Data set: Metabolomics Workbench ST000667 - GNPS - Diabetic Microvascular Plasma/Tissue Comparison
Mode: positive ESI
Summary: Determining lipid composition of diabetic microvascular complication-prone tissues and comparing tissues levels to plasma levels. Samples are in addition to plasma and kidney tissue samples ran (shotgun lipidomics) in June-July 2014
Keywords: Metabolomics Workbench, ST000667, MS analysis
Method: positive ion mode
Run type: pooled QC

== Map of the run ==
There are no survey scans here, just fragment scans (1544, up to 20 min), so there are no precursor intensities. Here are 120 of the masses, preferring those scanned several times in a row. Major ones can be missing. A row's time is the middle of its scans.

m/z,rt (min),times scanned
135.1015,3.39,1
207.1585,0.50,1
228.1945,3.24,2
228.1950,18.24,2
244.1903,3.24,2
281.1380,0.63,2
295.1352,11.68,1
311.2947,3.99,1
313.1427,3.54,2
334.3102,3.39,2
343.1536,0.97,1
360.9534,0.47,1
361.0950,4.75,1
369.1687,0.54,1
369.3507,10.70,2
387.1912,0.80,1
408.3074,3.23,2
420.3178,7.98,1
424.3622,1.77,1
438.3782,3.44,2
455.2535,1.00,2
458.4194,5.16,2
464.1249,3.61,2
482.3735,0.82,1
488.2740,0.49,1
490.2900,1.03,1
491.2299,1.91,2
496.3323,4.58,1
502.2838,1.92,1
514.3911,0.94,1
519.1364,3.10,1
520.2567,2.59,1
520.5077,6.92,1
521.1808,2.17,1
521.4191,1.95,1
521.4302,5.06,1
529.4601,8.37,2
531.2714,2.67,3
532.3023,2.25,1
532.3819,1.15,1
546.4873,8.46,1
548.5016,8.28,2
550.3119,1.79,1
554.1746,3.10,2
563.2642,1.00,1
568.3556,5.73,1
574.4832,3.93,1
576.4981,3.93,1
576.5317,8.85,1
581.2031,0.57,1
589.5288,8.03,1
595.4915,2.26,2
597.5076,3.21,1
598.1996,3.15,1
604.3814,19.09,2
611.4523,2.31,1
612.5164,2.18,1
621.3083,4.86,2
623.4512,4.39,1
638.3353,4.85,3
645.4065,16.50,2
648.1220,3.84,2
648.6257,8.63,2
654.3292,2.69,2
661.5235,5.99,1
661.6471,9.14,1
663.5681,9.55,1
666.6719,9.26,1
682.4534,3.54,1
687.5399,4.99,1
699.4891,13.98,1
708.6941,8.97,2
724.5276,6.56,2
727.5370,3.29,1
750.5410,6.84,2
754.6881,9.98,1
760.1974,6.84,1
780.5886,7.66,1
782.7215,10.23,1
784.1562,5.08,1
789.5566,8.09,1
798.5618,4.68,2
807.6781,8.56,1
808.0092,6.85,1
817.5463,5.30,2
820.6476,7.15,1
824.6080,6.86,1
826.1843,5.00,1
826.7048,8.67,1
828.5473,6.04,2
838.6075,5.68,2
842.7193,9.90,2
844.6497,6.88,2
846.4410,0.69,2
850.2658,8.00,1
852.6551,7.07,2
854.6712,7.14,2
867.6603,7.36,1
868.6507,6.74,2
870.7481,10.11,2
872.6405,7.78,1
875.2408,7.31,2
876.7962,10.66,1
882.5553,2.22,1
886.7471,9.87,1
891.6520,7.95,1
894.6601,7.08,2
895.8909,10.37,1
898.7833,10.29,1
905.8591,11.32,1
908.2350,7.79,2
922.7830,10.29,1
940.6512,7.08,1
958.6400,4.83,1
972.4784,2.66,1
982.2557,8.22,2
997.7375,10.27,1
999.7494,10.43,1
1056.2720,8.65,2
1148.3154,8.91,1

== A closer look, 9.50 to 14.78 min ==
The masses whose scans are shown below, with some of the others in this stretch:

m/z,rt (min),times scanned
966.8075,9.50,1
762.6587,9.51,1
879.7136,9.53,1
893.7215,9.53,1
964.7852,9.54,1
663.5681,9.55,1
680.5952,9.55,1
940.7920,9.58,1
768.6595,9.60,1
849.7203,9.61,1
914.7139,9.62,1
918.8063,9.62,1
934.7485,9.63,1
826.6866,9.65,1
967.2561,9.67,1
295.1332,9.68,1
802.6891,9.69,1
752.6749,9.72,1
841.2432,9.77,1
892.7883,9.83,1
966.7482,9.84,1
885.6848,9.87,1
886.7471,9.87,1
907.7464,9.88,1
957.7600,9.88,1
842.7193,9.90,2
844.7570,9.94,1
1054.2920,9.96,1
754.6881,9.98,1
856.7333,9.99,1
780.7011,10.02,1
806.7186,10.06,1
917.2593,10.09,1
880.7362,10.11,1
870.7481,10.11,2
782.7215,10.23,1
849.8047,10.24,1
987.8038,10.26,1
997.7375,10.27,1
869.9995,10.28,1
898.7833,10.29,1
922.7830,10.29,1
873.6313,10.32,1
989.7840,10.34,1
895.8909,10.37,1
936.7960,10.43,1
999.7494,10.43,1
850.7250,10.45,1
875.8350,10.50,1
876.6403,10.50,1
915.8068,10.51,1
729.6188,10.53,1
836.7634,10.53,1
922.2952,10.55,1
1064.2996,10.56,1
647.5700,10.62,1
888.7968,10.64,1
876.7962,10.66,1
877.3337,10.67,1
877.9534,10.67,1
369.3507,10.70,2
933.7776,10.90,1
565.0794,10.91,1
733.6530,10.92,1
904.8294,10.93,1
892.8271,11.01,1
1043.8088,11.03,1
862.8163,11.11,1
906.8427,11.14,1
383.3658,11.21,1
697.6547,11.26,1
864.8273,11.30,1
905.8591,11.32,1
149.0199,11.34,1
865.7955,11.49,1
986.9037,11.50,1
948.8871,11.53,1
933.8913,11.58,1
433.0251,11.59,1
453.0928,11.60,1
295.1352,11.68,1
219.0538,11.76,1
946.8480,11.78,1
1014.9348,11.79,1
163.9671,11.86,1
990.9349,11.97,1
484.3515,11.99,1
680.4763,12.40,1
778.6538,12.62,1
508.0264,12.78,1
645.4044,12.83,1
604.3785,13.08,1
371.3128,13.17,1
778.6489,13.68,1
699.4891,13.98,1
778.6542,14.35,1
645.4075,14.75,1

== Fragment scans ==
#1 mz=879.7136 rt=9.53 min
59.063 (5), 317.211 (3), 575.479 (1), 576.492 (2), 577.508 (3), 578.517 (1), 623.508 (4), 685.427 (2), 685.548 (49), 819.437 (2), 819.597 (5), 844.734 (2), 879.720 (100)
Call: Ion formula probably C55H95N2O6+. This ion alone may not settle the call. Confidence 0.60.
Peak assignments:
879.720 C55H95N2O6+ (precursor)
685.548 C42H73N2O5+
623.508 C41H67O4+
577.508 C39H65N2O+
317.211 C20H29O3+

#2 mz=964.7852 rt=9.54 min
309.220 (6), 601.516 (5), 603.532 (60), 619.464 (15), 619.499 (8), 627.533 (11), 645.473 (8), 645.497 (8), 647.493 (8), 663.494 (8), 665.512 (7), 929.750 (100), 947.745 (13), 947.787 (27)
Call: Ion formula probably C61H106NO7+.

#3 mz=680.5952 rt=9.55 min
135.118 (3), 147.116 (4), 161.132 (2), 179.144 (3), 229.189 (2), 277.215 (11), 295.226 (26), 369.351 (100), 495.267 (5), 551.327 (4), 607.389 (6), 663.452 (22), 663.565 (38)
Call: Ion C45H78NO3+, likely [M+NH4]+ of C45H74O3; structure open. Confidence 0.99. Class: Steroids and steroid derivatives.
Peak assignments:
369.351 C27H45+
295.226 C18H31O3+
277.215 C18H29O2+
Ranked candidates for C45H74O3 [M+NH4]+:
CCCCCc1oc(CCCCCCC(=O)OC2CCC3(C)C(=CCC4C3CCC3(C)C(C(C)CCCC(C)C)CCC43)C2)c(C)c1C: 0.14
CCCc1oc(CCCCCCCCC(=O)OC2CCC3(C)C(=CCC4C3CCC3(C)C(C(C)CCCC(C)C)CCC43)C2)c(C)c1C: 0.10
not listed: 0.76

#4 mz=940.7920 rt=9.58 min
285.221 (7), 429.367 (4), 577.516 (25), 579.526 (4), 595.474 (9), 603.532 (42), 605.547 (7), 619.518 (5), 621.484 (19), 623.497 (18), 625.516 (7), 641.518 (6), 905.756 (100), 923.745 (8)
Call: Ion formula probably C57H107NNaO7+. This ion alone may not settle the call. Confidence 0.89.
Peak assignments:
641.518 C39H70NaO5+
625.516 C39H70NaO4+
595.474 C37H64NaO4+

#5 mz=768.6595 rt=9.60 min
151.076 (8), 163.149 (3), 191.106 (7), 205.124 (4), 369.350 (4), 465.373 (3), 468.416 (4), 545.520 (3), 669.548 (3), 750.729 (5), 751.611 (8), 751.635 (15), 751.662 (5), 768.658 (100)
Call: Losses from the precursor: NH3 to 751.635. Fragments with one fitting formula: 163.149 C12H19+. Formula: undetermined. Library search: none.

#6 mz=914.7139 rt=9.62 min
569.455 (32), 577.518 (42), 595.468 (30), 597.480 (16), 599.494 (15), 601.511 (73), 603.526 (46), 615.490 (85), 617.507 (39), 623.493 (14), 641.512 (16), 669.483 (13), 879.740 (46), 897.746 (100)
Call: Ion formula probably C59H96NO6+. Confidence 0.89.
Peak assignments:
641.512 C41H69O5+
577.518 C37H69O4+
569.455 C37H61O4+

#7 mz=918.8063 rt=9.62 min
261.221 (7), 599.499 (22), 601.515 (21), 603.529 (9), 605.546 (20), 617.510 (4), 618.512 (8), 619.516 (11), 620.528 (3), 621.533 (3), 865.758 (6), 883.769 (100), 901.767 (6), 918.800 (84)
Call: Formula: undetermined. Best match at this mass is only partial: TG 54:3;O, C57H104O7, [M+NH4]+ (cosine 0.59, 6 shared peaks). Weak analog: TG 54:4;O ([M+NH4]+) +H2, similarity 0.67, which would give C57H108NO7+.

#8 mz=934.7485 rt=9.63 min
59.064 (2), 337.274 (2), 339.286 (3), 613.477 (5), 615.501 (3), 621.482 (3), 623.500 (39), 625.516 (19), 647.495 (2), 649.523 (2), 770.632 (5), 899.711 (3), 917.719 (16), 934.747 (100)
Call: Ion C59H100NO7+, likely [M+NH4]+ of C59H96O7; structure open. Confidence 0.88. Class: Glycerolipids.
Peak assignments:
934.747 C59H100NO7+ (precursor)
917.719 C59H97O7+ (loss of NH3)
899.711 C59H95O6+ (loss of H2O + NH3)
770.632 C48H84NO6+
649.523 C43H69O4+
647.495 C39H67O7+
625.516 C41H69O4+
623.500 C41H67O4+
615.501 C39H67O5+
337.274 C21H37O3+

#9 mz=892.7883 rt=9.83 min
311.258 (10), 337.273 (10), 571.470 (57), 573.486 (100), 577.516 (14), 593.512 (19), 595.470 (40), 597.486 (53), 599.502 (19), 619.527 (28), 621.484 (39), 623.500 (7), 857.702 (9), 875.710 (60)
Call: Ion formula probably C55H106NO7+.

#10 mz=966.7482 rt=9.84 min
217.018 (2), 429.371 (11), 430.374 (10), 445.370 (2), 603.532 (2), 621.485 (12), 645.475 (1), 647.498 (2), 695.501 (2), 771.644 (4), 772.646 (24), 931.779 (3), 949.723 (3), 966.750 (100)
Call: The ion is C63H100NO6+. Confidence 0.92. Class: Glycerolipids. This scan alone may not settle the call.
Peak assignments:
966.750 C63H100NO6+ (precursor)
949.723 C63H97O6+ (loss of NH3)
771.644 C56H83O+
695.501 C47H67O4+
621.485 C41H65O4+
603.532 C39H71O4+
445.370 C29H49O3+
429.371 C29H49O2+

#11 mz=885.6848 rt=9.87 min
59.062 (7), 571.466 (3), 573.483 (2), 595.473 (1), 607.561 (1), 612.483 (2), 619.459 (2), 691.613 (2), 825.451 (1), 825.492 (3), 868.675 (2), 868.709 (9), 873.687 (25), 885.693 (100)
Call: Ion formula probably C56H94NaO6+. This ion alone may not settle the call.

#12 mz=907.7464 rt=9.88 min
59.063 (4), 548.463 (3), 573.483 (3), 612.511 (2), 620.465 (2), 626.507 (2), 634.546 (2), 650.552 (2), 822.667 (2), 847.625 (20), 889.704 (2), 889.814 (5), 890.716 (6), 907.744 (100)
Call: Ion formula probably C57H99N2O6+. This ion alone may not settle the call.

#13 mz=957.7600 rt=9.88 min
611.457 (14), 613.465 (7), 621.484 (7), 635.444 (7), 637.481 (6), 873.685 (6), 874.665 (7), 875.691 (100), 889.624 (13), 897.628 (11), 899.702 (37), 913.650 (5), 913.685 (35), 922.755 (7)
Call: Ion formula probably C62H102NO6+. What was isolated is the M+1 isotope of that ion. Confidence 0.67.

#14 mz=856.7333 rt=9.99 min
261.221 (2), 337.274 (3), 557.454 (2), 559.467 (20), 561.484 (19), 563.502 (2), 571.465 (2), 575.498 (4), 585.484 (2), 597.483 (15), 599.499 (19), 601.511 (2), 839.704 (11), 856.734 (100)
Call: The ion is C54H98NO6+.

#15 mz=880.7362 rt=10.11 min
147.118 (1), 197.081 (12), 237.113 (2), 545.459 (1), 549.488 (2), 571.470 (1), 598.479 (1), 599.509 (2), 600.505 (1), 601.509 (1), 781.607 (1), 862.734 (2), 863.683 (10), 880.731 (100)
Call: Losses from the precursor: H2O to 862.734. Fragments with one fitting formula: 147.118 C11H15+. Formula: undetermined. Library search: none.

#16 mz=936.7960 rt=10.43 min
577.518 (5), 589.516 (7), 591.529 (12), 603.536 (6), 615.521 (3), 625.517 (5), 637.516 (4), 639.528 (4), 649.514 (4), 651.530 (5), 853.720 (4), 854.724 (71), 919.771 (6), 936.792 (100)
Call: Formula: undetermined. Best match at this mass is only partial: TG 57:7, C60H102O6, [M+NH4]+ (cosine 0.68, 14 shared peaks). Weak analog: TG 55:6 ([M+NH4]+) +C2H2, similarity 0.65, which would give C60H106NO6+.

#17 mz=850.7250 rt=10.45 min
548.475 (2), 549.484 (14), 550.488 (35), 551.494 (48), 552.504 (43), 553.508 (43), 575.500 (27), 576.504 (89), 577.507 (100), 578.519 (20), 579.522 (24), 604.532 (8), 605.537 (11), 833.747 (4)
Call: Ion formula probably C55H96NO5+. Confidence 0.59.
Peak assignments:
604.532 C38H70NO4+
578.519 C36H68NO4+
576.504 C36H66NO4+
575.500 C37H67O4+
552.504 C34H66NO4+
550.488 C34H64NO4+

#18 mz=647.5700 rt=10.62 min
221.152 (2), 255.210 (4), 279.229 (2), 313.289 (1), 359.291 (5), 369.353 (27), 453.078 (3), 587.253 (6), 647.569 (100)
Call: Candidate ion formulas, none certain: C40H75N2O4+, score 0.16. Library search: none.

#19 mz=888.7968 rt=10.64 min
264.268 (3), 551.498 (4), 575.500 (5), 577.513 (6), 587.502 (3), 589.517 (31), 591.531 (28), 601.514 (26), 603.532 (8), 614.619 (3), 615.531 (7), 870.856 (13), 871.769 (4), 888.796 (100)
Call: The ion is C56H106NO6+. This scan alone may not settle the call.

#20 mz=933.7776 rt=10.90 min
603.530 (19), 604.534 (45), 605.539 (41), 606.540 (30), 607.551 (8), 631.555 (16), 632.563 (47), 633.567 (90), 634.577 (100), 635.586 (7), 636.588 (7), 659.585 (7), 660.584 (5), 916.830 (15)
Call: Ion formula probably C59H106NaO6+. This ion alone may not settle the call.

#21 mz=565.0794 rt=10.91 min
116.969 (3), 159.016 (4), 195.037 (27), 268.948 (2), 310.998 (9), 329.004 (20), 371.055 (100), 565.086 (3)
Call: Candidate ion formulas, none certain: C16H27N2O16P2+, score 0.17. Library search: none.

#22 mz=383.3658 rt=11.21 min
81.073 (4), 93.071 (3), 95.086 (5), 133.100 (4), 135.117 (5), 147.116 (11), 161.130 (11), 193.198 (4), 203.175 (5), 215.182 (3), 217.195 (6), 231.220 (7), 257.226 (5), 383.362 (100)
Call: Fragments with one fitting formula: 135.117 C10H15+, 95.086 C7H11+, 93.071 C7H9+. Formula: undetermined. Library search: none.

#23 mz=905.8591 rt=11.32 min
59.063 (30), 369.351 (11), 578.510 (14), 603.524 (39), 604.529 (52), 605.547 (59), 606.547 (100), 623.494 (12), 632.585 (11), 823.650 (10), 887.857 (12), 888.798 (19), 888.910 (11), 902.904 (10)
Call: The ion is C57H113N2O5+. This ion alone may not settle the call.

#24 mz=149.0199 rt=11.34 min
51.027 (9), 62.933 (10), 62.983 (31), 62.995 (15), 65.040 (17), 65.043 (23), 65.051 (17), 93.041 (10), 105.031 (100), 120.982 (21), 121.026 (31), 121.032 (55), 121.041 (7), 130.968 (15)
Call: Losses from the precursor: CO to 121.026, CO2 to 105.031. Formula: undetermined. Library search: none.

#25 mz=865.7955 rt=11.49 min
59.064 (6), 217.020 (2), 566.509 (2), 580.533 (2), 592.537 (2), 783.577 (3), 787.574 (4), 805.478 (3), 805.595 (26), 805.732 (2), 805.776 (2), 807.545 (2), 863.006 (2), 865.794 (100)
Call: Ion formula probably C53H105N2O6+. This ion alone may not settle the call.

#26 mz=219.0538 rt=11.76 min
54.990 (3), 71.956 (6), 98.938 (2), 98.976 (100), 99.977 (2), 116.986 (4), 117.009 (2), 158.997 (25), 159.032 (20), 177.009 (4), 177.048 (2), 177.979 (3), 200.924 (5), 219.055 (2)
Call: Reads as metal adduct ion. Confidence 0.60.

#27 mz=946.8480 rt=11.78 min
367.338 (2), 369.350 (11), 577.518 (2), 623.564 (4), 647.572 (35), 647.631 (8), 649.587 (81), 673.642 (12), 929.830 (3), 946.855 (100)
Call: Ion formula probably C63H112NO4+.

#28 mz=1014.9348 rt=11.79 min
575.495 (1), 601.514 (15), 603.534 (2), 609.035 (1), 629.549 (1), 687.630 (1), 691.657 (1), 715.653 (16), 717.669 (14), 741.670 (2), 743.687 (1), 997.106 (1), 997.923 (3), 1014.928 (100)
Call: Formula: undetermined. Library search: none. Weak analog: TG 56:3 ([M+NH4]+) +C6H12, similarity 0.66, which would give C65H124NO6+.

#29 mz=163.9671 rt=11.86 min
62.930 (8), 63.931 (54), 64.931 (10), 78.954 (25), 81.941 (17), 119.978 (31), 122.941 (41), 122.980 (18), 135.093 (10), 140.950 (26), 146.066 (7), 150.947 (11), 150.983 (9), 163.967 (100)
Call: Reads as inorganic or metal-containing ion. Confidence 0.80.

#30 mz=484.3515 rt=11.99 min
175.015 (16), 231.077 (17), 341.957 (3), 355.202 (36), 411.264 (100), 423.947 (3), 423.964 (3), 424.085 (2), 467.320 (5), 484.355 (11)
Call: Candidate ion formulas, none certain: C27H51NO4P+, score 0.19; C29H46N3O3+, score 0.10. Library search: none.

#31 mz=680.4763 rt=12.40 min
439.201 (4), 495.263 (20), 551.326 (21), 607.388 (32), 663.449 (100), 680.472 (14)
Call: The ion is C42H67NO4P+.

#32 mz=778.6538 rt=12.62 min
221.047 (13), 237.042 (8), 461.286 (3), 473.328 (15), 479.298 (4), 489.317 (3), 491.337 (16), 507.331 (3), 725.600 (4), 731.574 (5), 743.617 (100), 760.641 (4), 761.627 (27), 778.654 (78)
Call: Ion formula probably C47H88NO7+. The call may need more than this one scan. Confidence 0.51.
Peak assignments:
778.654 C47H88NO7+ (precursor)
761.627 C47H85O7+ (loss of NH3)
743.617 C47H83O6+ (loss of H2O + NH3)
237.042 C11H9O6+

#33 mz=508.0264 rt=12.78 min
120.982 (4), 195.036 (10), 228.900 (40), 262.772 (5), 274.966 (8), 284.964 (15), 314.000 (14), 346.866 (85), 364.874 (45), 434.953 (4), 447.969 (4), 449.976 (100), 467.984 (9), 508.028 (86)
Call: Reads as inorganic or metal-containing ion. Confidence 0.80.

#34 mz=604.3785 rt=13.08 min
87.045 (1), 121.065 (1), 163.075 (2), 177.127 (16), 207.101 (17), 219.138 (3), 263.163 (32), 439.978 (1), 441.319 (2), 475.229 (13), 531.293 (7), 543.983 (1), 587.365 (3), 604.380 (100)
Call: Candidate ion formulas, none certain: C32H55NNaO8+, score 0.09. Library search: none.

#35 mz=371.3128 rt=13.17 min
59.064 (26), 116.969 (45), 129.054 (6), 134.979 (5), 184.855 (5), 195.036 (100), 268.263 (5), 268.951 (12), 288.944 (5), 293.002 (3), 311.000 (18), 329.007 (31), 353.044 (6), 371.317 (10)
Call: Ion formula probably C22H43O4+. The call may need more than this one scan. Much of the strong signal is not assigned to this ion.

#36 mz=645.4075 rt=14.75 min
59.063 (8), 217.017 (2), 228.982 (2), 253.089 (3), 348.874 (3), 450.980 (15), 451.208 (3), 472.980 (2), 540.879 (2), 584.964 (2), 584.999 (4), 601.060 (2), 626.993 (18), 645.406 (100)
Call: Ion formula probably C36H57N2O8+. This ion alone may not settle the call.

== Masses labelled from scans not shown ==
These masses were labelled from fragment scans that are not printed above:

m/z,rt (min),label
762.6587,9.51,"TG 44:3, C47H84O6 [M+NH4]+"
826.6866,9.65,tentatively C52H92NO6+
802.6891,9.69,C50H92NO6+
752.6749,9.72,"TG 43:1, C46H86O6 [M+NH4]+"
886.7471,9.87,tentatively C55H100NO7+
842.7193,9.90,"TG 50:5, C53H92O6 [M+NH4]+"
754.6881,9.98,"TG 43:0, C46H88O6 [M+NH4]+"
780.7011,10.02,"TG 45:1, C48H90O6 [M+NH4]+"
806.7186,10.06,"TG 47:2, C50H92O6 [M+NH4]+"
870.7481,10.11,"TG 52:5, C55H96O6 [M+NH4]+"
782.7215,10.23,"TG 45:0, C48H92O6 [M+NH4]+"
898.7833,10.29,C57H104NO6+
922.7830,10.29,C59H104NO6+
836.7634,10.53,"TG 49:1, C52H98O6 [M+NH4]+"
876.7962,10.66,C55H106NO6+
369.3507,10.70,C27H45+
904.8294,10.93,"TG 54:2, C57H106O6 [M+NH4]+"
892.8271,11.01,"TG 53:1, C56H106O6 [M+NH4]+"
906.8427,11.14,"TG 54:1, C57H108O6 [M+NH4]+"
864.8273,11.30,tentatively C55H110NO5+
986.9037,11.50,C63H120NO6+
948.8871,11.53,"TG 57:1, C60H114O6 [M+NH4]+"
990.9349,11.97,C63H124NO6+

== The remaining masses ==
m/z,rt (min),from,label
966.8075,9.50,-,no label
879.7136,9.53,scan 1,tentatively C55H95N2O6+
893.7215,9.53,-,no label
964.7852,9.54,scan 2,tentatively C61H106NO7+
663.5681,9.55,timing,probably [M+H]+ of the molecule that gives 680.5952 (C45H74O3)
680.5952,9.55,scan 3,probably C45H74O3 [M+NH4]+
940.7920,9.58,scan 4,tentatively C57H107NNaO7+
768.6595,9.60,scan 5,no label
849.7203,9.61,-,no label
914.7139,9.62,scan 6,tentatively C59H96NO6+
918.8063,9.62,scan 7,no label
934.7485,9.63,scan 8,probably C59H96O7 [M+NH4]+
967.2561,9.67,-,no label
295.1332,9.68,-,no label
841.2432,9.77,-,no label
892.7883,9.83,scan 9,tentatively C55H106NO7+
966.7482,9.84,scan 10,probably C63H100NO6+
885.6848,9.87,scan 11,tentatively C56H94NaO6+
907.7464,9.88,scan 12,tentatively C57H99N2O6+
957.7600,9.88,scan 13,perhaps an isotope peak of C62H102NO6+
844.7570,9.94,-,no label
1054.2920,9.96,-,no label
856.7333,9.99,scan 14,probably C54H98NO6+
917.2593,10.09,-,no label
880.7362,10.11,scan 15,no label
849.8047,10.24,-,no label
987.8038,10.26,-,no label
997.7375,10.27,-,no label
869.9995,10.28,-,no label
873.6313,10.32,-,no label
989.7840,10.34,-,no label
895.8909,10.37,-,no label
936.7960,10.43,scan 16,no label
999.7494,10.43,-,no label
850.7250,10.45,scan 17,tentatively C55H96NO5+
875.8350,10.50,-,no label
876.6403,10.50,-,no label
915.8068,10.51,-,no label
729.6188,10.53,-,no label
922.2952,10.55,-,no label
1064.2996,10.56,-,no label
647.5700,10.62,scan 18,no label
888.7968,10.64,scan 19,probably C56H106NO6+
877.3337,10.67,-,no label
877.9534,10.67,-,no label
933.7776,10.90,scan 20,tentatively C59H106NaO6+
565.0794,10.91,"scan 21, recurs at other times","no label (perhaps background, or a peak's tail)"
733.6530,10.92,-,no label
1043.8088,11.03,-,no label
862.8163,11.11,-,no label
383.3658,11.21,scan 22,no label
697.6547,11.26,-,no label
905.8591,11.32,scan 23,probably C57H113N2O5+
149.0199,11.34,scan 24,no label
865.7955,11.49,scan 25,tentatively C53H105N2O6+
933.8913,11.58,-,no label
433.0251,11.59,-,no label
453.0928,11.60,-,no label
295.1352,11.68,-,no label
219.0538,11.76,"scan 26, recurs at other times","probably a metal adduct ion (perhaps background, or a peak's tail)"
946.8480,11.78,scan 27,tentatively C63H112NO4+
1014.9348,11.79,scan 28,no label
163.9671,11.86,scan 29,probably an inorganic or metal-containing ion
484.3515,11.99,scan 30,no label
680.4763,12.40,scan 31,probably C42H67NO4P+
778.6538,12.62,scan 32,tentatively C47H88NO7+
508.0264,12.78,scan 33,probably an inorganic or metal-containing ion
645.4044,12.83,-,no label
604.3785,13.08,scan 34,no label
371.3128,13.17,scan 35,tentatively C22H43O4+ (the spectrum may be mixed)
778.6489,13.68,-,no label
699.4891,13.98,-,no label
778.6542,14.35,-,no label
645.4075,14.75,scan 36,tentatively C36H57N2O8+

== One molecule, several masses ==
- At 9.55 min, 2 masses probably come from one molecule, C45H74O3: 680.5952 [M+NH4]+ and 663.5681 [M+H]+.